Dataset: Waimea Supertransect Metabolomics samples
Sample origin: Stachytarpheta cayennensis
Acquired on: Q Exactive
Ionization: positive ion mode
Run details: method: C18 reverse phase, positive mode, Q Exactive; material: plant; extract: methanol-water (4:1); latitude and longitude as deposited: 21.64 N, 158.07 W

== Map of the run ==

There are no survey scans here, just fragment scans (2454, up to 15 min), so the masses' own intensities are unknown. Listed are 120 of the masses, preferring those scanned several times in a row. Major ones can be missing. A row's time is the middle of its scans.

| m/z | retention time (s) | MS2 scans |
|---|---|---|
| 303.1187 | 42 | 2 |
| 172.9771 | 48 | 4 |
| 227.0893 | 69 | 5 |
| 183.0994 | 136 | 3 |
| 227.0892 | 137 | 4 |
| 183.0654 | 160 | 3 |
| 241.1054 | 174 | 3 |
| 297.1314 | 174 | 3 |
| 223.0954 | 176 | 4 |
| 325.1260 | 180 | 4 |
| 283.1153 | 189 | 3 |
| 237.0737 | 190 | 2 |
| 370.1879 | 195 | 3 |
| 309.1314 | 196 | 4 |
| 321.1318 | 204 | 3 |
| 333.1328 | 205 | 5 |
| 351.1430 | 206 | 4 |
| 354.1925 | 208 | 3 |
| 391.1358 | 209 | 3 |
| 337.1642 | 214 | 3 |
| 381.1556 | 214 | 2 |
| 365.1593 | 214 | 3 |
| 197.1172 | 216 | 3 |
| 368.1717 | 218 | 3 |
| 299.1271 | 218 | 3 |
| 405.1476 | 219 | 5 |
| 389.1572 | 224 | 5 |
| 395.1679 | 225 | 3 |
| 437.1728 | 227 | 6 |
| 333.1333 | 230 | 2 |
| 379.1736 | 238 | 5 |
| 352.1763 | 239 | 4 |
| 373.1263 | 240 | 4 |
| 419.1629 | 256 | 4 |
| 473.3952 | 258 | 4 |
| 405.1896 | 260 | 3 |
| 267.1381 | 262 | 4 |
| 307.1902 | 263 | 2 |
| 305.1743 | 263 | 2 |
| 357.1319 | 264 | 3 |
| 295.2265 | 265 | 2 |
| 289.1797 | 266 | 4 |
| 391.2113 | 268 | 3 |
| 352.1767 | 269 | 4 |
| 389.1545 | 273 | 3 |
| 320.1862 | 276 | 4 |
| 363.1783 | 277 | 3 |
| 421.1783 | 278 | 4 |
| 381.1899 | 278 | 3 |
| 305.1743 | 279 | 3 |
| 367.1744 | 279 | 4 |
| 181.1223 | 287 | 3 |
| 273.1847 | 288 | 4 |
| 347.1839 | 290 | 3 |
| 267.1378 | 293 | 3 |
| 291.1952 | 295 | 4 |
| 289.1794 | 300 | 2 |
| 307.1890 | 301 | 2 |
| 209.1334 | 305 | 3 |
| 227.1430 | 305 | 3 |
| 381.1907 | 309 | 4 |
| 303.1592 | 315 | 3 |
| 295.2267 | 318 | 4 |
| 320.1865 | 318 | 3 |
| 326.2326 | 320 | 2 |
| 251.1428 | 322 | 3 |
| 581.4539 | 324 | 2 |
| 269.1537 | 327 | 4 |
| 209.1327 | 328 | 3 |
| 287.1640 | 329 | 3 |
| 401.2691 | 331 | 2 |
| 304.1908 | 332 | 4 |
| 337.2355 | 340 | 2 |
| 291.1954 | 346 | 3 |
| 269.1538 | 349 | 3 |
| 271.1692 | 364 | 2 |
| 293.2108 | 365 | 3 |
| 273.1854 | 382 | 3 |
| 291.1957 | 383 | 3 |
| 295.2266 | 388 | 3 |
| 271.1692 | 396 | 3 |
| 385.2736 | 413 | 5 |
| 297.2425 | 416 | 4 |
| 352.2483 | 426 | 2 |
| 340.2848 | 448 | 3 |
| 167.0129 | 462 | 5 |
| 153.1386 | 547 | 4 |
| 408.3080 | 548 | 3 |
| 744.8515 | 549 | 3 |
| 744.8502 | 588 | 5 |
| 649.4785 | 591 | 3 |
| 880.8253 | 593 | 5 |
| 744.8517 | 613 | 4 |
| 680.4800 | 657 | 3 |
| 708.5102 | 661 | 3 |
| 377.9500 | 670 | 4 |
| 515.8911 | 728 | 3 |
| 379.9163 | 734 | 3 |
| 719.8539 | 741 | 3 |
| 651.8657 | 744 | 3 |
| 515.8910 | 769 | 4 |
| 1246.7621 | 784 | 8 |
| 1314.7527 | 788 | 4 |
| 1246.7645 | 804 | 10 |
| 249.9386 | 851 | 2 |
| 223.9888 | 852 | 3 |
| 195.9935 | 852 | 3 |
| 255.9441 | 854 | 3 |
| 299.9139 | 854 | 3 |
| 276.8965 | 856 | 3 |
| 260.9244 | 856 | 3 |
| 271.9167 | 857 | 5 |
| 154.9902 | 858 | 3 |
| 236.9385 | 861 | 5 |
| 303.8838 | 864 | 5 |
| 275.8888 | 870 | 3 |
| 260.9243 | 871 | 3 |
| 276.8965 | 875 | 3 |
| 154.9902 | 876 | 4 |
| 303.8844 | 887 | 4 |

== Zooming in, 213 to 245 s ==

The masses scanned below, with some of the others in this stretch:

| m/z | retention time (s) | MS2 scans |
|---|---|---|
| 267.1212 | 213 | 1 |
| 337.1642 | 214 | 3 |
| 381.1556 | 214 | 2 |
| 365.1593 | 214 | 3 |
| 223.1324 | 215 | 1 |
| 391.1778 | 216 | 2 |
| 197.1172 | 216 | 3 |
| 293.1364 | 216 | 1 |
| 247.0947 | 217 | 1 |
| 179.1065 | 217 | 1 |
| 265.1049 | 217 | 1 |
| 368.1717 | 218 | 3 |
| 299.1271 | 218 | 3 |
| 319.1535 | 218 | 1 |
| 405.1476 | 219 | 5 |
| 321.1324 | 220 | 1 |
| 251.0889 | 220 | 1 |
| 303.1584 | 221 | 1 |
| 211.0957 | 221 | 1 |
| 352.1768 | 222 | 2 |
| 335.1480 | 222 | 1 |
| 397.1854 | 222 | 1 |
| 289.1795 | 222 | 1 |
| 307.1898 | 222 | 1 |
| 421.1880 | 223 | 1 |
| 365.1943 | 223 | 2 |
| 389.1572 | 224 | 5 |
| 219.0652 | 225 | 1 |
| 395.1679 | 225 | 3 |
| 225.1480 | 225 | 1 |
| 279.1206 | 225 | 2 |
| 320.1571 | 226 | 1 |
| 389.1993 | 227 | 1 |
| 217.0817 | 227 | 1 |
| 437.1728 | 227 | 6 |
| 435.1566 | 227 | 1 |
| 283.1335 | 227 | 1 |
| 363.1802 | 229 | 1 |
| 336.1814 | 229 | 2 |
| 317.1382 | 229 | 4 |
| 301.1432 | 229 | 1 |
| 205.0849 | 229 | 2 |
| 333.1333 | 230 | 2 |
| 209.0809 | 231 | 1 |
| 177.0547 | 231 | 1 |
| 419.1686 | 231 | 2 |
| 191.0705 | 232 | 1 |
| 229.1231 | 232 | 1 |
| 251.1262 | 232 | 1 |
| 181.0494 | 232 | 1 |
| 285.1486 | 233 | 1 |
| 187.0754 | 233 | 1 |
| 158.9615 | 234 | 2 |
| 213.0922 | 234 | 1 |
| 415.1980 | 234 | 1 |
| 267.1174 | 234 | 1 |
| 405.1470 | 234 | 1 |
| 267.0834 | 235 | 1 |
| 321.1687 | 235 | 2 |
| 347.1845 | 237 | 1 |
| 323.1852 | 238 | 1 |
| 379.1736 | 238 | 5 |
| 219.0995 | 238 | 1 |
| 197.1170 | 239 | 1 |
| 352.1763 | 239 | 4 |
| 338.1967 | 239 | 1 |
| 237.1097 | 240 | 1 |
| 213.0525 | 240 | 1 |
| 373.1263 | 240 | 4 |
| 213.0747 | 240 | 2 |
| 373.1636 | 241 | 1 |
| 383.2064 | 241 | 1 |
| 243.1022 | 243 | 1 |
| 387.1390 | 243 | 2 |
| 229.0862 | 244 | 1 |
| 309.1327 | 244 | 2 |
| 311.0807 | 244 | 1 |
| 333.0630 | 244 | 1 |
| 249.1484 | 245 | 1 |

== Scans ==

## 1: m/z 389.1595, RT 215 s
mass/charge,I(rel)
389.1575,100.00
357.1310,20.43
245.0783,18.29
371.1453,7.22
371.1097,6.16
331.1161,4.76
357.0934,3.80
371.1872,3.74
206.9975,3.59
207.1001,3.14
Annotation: Ion formula probably C19H26NaO7+.
Assigned peaks: m/z 207.1001 C10H16NaO3+; m/z 245.0783 C12H14NaO4+; m/z 331.1161 C16H20NaO6+; m/z 357.1310 C18H22NaO6+; m/z 389.1575 precursor

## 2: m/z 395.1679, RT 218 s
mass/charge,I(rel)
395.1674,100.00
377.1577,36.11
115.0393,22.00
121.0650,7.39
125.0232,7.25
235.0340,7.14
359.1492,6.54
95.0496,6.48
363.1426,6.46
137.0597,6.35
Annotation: Ion formula probably C18H28NaO8+.
Assigned peaks: m/z 95.0496 C6H7O+; m/z 115.0393 C5H7O3+; m/z 121.0650 C8H9O+; m/z 125.0232 C6H5O3+; m/z 137.0597 C8H9O2+; m/z 363.1426 C17H24NaO7+; m/z 377.1577 C18H26NaO7+; m/z 395.1674 precursor

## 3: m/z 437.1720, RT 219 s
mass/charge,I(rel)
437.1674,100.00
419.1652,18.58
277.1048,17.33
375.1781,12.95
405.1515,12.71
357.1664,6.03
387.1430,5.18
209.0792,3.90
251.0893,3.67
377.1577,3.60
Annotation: No annotation.

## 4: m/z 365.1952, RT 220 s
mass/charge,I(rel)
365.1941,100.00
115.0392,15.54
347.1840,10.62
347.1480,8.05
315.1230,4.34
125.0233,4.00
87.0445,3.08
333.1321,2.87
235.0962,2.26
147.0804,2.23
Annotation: Ion C18H30NaO6+, likely [M+Na]+ of C18H30O6; structure open.
Assigned peaks: m/z 87.0445 C4H7O2+; m/z 115.0392 C5H7O3+; m/z 125.0233 C6H5O3+; m/z 147.0804 C10H11O+; m/z 347.1840 C18H28NaO5+; m/z 365.1941 precursor

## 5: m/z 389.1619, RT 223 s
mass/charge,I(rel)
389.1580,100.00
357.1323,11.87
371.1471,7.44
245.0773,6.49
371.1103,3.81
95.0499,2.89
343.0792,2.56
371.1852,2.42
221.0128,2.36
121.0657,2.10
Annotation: Small ions: 121.0657 C8H9O+, 95.0499 C6H7O+.

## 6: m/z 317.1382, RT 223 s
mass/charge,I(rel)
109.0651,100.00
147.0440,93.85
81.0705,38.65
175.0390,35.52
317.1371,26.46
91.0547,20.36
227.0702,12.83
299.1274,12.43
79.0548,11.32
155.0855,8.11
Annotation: Composition C18H21O5+; not identified further.
Assigned peaks: m/z 79.0548 C6H7+; m/z 81.0705 C6H9+; m/z 91.0547 C7H7+; m/z 109.0651 C7H9O+; m/z 147.0440 C9H7O2+; m/z 155.0855 C12H11+; m/z 175.0390 C10H7O3+; m/z 227.0702 C14H11O3+; m/z 299.1274 C18H19O4+; m/z 317.1371 precursor

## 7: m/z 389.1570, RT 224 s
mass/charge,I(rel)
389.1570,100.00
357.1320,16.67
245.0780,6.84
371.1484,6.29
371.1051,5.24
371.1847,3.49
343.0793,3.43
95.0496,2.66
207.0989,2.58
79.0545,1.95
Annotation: Ion C19H26NaO7+, likely [M+Na]+ of C19H26O7; structure open.
Assigned peaks: m/z 79.0545 C6H7+; m/z 95.0496 C6H7O+; m/z 207.0989 C10H16NaO3+; m/z 245.0780 C12H14NaO4+; m/z 357.1320 C18H22NaO6+; m/z 371.1484 C19H24NaO6+; m/z 389.1570 precursor

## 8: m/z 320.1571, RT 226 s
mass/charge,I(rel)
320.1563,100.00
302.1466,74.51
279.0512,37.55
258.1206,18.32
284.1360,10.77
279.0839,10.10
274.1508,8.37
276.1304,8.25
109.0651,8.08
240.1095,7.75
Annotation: Losses from the precursor: H2O to 302.1466, 2 H2O to 284.1360. Small ions: 109.0651 C7H9O+.

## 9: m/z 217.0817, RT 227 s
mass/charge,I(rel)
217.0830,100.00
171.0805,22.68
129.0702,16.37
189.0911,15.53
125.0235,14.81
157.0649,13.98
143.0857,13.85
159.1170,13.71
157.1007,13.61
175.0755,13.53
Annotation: Small ions: 125.0235 C6H5O3+.

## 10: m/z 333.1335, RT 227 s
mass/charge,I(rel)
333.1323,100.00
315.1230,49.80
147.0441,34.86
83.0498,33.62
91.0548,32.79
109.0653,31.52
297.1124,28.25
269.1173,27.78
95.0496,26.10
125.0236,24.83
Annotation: Composition C18H21O6+; not identified further.
Assigned peaks: m/z 83.0498 C5H7O+; m/z 91.0548 C7H7+; m/z 95.0496 C6H7O+; m/z 109.0653 C7H9O+; m/z 125.0236 C6H5O3+; m/z 147.0441 C9H7O2+; m/z 269.1173 C17H17O3+; m/z 297.1124 C18H17O4+; m/z 315.1230 C18H19O5+; m/z 333.1323 precursor

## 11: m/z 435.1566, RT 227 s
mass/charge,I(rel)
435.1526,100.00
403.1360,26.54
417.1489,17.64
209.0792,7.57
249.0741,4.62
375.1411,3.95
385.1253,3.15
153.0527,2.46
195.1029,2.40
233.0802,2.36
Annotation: Not annotated.

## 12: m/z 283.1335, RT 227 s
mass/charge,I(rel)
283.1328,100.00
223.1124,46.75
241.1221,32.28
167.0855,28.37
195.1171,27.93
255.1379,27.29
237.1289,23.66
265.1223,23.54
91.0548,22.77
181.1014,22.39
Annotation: Composition C18H19O3+; not identified further.
Assigned peaks: m/z 91.0548 C7H7+; m/z 167.0855 C13H11+; m/z 181.1014 C14H13+; m/z 195.1171 C15H15+; m/z 223.1124 C16H15O+; m/z 237.1289 C17H17O+; m/z 241.1221 C16H17O2+; m/z 255.1379 C17H19O2+; m/z 265.1223 C18H17O2+; m/z 283.1328 precursor

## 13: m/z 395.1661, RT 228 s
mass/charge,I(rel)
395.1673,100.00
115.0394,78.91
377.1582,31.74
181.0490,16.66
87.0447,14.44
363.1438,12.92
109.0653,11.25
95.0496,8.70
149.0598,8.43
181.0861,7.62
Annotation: Ion formula probably C18H28NaO8+. This scan alone may not settle the call.
Assigned peaks: m/z 87.0447 C4H7O2+; m/z 95.0496 C6H7O+; m/z 109.0653 C7H9O+; m/z 115.0394 C5H7O3+; m/z 149.0598 C9H9O2+; m/z 181.0490 C9H9O4+; m/z 181.0861 C10H13O3+; m/z 363.1438 C17H24NaO7+; m/z 377.1582 C18H26NaO7+; m/z 395.1673 precursor

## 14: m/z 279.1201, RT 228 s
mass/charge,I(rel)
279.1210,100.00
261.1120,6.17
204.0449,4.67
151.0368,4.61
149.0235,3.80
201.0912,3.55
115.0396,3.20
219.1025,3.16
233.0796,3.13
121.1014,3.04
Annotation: Ion formula probably C13H20NaO5+.
Assigned peaks: m/z 115.0396 C5H7O3+; m/z 121.1014 C9H13+; m/z 149.0235 C8H5O3+; m/z 151.0368 C6H8NaO3+; m/z 201.0912 C13H13O2+; m/z 219.1025 C13H15O3+; m/z 233.0796 C11H14NaO4+; m/z 279.1210 precursor

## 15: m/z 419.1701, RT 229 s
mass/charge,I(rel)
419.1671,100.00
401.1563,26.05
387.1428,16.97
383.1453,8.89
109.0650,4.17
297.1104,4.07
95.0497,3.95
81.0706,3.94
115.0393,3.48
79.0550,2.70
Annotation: Small ions: 115.0393 C5H7O3+, 109.0650 C7H9O+, 95.0497 C6H7O+, 81.0706 C6H9+, 79.0550 C6H7+.

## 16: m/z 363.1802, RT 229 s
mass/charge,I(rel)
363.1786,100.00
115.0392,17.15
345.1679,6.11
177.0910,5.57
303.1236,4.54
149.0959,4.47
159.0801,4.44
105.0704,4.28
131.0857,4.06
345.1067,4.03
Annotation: Small ions: 131.0857 C10H11+, 115.0392 C5H7O3+, 105.0704 C8H9+.

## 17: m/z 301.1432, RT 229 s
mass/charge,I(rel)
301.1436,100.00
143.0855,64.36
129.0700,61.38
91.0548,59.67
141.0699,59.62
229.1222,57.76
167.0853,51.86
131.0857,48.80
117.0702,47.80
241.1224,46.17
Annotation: Composition C18H21O4+; not identified further.
Assigned peaks: m/z 91.0548 C7H7+; m/z 117.0702 C9H9+; m/z 129.0700 C10H9+; m/z 131.0857 C10H11+; m/z 141.0699 C11H9+; m/z 143.0855 C11H11+; m/z 167.0853 C13H11+; m/z 229.1222 C15H17O2+; m/z 241.1224 C16H17O2+; m/z 301.1436 precursor

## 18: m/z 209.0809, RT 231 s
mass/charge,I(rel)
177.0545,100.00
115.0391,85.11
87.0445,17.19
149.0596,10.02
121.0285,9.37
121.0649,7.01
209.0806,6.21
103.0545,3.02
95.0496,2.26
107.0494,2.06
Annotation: Composition C11H13O4+; not identified further.
Assigned peaks: m/z 87.0445 C4H7O2+; m/z 115.0391 C5H7O3+; m/z 121.0285 C7H5O2+; m/z 121.0649 C8H9O+; m/z 149.0596 C9H9O2+; m/z 177.0545 C10H9O3+; m/z 209.0806 precursor

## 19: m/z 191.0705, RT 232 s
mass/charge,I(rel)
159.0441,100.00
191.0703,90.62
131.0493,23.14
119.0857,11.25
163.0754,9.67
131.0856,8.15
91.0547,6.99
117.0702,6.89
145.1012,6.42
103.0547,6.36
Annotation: Composition C11H11O3+; not identified further.
Assigned peaks: m/z 91.0547 C7H7+; m/z 103.0547 C8H7+; m/z 117.0702 C9H9+; m/z 119.0857 C9H11+; m/z 131.0493 C9H7O+; m/z 159.0441 C10H7O2+; m/z 163.0754 C10H11O2+; m/z 191.0703 precursor

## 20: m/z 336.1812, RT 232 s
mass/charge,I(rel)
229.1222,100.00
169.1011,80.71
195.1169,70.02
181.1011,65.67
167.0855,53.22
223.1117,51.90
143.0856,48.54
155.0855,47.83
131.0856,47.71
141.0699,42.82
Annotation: Likely calcium adduct ion: CaC14H32O6+.

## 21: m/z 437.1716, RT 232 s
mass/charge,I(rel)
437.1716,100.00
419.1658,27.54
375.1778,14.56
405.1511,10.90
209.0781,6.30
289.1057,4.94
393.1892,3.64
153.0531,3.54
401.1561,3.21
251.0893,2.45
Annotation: Unknown.

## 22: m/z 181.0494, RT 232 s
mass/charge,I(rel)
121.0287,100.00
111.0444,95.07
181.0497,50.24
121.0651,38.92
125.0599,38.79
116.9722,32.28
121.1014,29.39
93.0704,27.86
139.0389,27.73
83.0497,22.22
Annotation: Ion C9H9O4+, likely [M+H]+ of C9H8O4; structure open.
Assigned peaks: m/z 83.0497 C5H7O+; m/z 93.0704 C7H9+; m/z 111.0444 C6H7O2+; m/z 121.0287 C7H5O2+; m/z 125.0599 C7H9O2+; m/z 139.0389 C7H7O3+; m/z 181.0497 precursor

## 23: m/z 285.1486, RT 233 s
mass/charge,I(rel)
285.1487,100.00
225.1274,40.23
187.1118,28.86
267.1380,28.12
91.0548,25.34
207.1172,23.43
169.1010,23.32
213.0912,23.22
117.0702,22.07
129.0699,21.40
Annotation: Composition C18H21O3+; not identified further.
Assigned peaks: m/z 91.0548 C7H7+; m/z 117.0702 C9H9+; m/z 129.0699 C10H9+; m/z 169.1010 C13H13+; m/z 187.1118 C13H15O+; m/z 207.1172 C16H15+; m/z 213.0912 C14H13O2+; m/z 225.1274 C16H17O+; m/z 267.1380 C18H19O2+; m/z 285.1487 precursor

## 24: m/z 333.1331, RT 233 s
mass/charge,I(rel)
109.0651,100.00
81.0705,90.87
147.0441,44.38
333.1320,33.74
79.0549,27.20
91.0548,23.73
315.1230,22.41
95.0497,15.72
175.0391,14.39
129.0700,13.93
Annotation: Composition C18H21O6+; not identified further.
Assigned peaks: m/z 79.0549 C6H7+; m/z 81.0705 C6H9+; m/z 91.0548 C7H7+; m/z 95.0497 C6H7O+; m/z 109.0651 C7H9O+; m/z 129.0700 C10H9+; m/z 147.0441 C9H7O2+; m/z 175.0391 C10H7O3+; m/z 315.1230 C18H19O5+; m/z 333.1320 precursor

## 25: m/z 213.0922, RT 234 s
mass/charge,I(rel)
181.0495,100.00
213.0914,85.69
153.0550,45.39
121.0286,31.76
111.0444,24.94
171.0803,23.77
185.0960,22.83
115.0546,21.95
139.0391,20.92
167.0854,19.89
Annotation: Composition C14H13O2+; not identified further.
Assigned peaks: m/z 111.0444 C6H7O2+; m/z 115.0546 C9H7+; m/z 121.0286 C7H5O2+; m/z 167.0854 C13H11+; m/z 171.0803 C12H11O+; m/z 185.0960 C13H13O+; m/z 213.0914 precursor

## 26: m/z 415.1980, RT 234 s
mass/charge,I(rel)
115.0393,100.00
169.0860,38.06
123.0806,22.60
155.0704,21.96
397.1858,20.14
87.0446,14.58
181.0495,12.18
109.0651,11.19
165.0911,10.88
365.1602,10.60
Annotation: Ion formula probably C20H31O9+. This scan alone may not settle the call.
Assigned peaks: m/z 87.0446 C4H7O2+; m/z 109.0651 C7H9O+; m/z 115.0393 C5H7O3+; m/z 123.0806 C8H11O+; m/z 155.0704 C8H11O3+; m/z 165.0911 C10H13O2+; m/z 169.0860 C9H13O3+; m/z 181.0495 C9H9O4+; m/z 365.1602 C19H25O7+; m/z 397.1858 C20H29O8+

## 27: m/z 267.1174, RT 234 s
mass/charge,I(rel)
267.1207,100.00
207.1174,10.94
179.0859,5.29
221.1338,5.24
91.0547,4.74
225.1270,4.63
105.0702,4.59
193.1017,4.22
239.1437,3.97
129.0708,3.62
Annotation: Small ions: 129.0708 C10H9+, 105.0702 C8H9+, 91.0547 C7H7+. Possible markers: 91.0547 (benzyl or tropylium).

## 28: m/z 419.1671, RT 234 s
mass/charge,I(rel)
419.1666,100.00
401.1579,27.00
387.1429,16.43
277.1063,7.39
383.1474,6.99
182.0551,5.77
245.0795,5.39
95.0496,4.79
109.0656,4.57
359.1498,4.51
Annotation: Ion C20H28NaO8+, likely [M+Na]+ of C20H28O8; structure open.
Assigned peaks: m/z 95.0496 C6H7O+; m/z 109.0656 C7H9O+; m/z 245.0795 C12H14NaO4+; m/z 277.1063 C13H18NaO5+; m/z 359.1498 C20H23O6+; m/z 387.1429 C19H24NaO7+; m/z 401.1579 C20H26NaO7+; m/z 419.1666 precursor

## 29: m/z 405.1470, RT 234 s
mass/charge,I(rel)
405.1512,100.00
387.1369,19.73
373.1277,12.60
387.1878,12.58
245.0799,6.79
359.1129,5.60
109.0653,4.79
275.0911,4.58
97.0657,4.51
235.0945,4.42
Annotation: Losses from the precursor: H2O to 387.1369. Small ions: 109.0653 C7H9O+, 97.0657 C6H9O+.

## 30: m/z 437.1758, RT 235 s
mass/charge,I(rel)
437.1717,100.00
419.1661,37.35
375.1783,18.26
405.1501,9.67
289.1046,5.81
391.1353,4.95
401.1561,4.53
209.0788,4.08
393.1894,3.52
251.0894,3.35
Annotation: Losses from the precursor: H2O to 419.1661, CH4O to 405.1501, 2 H2O to 401.1561, C2H6O to 391.1353.

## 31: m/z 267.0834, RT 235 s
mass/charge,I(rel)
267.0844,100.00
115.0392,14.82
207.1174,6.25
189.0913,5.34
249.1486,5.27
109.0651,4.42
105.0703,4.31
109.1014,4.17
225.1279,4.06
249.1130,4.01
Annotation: Ion formula probably C11H16NaO6+. Another ion of the same compound would help confirm this.
Assigned peaks: m/z 105.0703 C8H9+; m/z 109.0651 C7H9O+; m/z 109.1014 C8H13+; m/z 115.0392 C5H7O3+; m/z 267.0844 precursor

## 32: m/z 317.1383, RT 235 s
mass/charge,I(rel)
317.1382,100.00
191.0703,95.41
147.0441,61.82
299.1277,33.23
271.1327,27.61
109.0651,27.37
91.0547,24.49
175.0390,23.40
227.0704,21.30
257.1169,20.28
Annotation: Composition C18H21O5+; not identified further.
Assigned peaks: m/z 91.0547 C7H7+; m/z 109.0651 C7H9O+; m/z 147.0441 C9H7O2+; m/z 175.0390 C10H7O3+; m/z 191.0703 C11H11O3+; m/z 227.0704 C14H11O3+; m/z 257.1169 C16H17O3+; m/z 271.1327 C17H19O3+; m/z 299.1277 C18H19O4+; m/z 317.1382 precursor

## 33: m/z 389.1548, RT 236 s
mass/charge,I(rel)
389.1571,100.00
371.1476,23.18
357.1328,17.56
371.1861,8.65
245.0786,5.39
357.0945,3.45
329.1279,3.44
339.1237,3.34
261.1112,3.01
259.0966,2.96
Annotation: Ion formula probably C19H26NaO7+.
Assigned peaks: m/z 245.0786 C12H14NaO4+; m/z 259.0966 C15H15O4+; m/z 261.1112 C13H18NaO4+; m/z 357.1328 C18H22NaO6+; m/z 371.1476 C19H24NaO6+; m/z 389.1571 precursor

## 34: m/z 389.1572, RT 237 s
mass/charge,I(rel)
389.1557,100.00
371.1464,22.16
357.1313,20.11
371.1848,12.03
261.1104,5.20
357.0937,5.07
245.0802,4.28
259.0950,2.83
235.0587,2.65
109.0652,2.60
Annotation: Ion formula probably C19H26NaO7+.
Assigned peaks: m/z 109.0652 C7H9O+; m/z 235.0587 C10H12NaO5+; m/z 259.0950 C13H16NaO4+; m/z 261.1104 C13H18NaO4+; m/z 357.1313 C18H22NaO6+; m/z 371.1464 C19H24NaO6+; m/z 389.1557 precursor

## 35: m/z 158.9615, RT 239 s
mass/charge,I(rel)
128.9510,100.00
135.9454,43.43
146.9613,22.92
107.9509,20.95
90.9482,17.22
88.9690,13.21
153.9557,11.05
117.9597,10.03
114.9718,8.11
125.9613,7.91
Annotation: Likely salt cluster ion.

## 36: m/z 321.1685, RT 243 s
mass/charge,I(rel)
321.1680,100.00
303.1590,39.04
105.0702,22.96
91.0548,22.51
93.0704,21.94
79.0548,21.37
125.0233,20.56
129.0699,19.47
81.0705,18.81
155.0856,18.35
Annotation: Losses from the precursor: H2O to 303.1590. Formula candidates: C18H25O5+, score 0.89. Under C18H25O5+: fragments: 303.1590 C18H23O4+, 155.0856 C12H11+, 129.0699 C10H9+, 125.0233 C6H5O3+, 105.0702 C8H9+, 93.0704 C7H9+, 91.0548 C7H7+, 81.0705 C6H9+, 79.0548 C6H7+. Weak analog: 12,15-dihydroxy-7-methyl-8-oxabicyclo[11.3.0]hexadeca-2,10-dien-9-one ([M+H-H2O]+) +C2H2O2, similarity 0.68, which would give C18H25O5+.

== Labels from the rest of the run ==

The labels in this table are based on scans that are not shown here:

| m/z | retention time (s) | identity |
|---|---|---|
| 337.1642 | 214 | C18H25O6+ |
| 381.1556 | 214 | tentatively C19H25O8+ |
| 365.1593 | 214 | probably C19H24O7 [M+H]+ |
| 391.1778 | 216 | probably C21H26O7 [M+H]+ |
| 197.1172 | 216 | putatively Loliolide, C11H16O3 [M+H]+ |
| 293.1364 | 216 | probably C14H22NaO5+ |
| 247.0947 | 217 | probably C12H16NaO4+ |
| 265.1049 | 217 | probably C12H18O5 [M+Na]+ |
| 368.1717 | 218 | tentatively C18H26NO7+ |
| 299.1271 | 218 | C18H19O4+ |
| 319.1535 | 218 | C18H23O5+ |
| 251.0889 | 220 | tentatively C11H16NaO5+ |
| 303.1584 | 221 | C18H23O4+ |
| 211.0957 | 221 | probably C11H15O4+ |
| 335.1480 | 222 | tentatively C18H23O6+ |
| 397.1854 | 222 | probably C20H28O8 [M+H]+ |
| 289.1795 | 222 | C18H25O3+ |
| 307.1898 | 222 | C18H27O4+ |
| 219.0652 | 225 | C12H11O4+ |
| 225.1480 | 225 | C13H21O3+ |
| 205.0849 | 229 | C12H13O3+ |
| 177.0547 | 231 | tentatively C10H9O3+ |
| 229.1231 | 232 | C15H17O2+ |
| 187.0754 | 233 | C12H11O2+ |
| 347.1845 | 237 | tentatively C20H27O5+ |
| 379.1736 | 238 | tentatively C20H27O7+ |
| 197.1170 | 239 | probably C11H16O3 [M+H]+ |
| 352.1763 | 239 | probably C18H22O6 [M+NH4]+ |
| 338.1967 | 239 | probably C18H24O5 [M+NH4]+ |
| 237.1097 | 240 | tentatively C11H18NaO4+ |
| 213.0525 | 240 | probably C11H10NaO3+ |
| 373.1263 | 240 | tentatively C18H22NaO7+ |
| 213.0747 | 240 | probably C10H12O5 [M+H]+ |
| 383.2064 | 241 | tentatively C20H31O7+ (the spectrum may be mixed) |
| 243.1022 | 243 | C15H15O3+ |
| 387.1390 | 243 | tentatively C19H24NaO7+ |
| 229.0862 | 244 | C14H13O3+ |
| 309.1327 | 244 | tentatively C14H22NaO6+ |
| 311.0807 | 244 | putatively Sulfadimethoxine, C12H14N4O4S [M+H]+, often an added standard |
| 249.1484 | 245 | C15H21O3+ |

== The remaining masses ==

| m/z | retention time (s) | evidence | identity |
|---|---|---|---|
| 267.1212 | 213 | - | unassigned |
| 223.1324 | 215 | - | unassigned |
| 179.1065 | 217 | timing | probably [M+H-H2O]+ of the molecule that gives 197.1172 (putatively Loliolide) |
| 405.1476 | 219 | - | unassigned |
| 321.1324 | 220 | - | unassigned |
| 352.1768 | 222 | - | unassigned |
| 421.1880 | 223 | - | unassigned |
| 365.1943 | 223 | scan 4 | probably C18H30O6 [M+Na]+ |
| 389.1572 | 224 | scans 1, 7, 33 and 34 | probably C19H26O7 [M+Na]+ |
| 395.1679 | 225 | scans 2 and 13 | tentatively C18H28NaO8+ |
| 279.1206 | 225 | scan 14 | tentatively C13H20NaO5+ |
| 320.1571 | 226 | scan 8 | unassigned |
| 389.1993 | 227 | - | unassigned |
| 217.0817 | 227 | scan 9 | unassigned |
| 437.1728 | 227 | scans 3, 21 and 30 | unassigned |
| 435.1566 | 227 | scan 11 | unassigned |
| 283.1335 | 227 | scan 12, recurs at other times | C18H19O3+ (perhaps background, or a peak's tail) |
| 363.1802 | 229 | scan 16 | unassigned |
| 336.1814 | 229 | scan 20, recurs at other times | probably a calcium adduct ion (perhaps background, or a peak's tail) |
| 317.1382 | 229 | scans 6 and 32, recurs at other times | C18H21O5+ (perhaps background, or a peak's tail) |
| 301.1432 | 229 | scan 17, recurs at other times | C18H21O4+ (perhaps background, or a peak's tail) |
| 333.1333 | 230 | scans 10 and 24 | C18H21O6+ |
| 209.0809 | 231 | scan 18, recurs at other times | C11H13O4+ (perhaps background, or a peak's tail) |
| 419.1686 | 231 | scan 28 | probably C20H28O8 [M+Na]+ |
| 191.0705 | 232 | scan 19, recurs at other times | C11H11O3+ (perhaps background, or a peak's tail) |
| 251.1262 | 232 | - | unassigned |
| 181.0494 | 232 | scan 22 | probably C9H8O4 [M+H]+ |
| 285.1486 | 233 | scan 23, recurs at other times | C18H21O3+ (perhaps background, or a peak's tail) |
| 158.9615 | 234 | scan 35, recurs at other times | probably a salt cluster ion (perhaps background, or a peak's tail) |
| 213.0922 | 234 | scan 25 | C14H13O2+ |
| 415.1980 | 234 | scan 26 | tentatively C20H31O9+ |
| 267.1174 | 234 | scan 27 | unassigned |
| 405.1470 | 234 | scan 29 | unassigned |
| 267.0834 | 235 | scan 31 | tentatively C11H16NaO6+ |
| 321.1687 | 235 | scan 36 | unassigned |
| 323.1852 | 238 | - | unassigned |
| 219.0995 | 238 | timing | probably [M+Na]+ of the molecule that gives 197.1170 (C11H16O3) |
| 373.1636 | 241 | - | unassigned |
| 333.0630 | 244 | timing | probably [M+Na]+ of the molecule that gives 311.0807 (putatively Sulfadimethoxine), often an added standard |

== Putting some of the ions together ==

- At 216 s, 2 masses probably come from one molecule, putatively Loliolide (C11H16O3): 197.1172 [M+H]+ and 179.1065 [M+H-H2O]+.
- At 239 s, 2 masses probably come from one molecule, C11H16O3: 197.1170 [M+H]+ and 219.0995 [M+Na]+.
- At 244 s, 2 masses probably come from one molecule, putatively Sulfadimethoxine (C12H14N4O4S), often an added standard: 311.0807 [M+H]+ and 333.0630 [M+Na]+.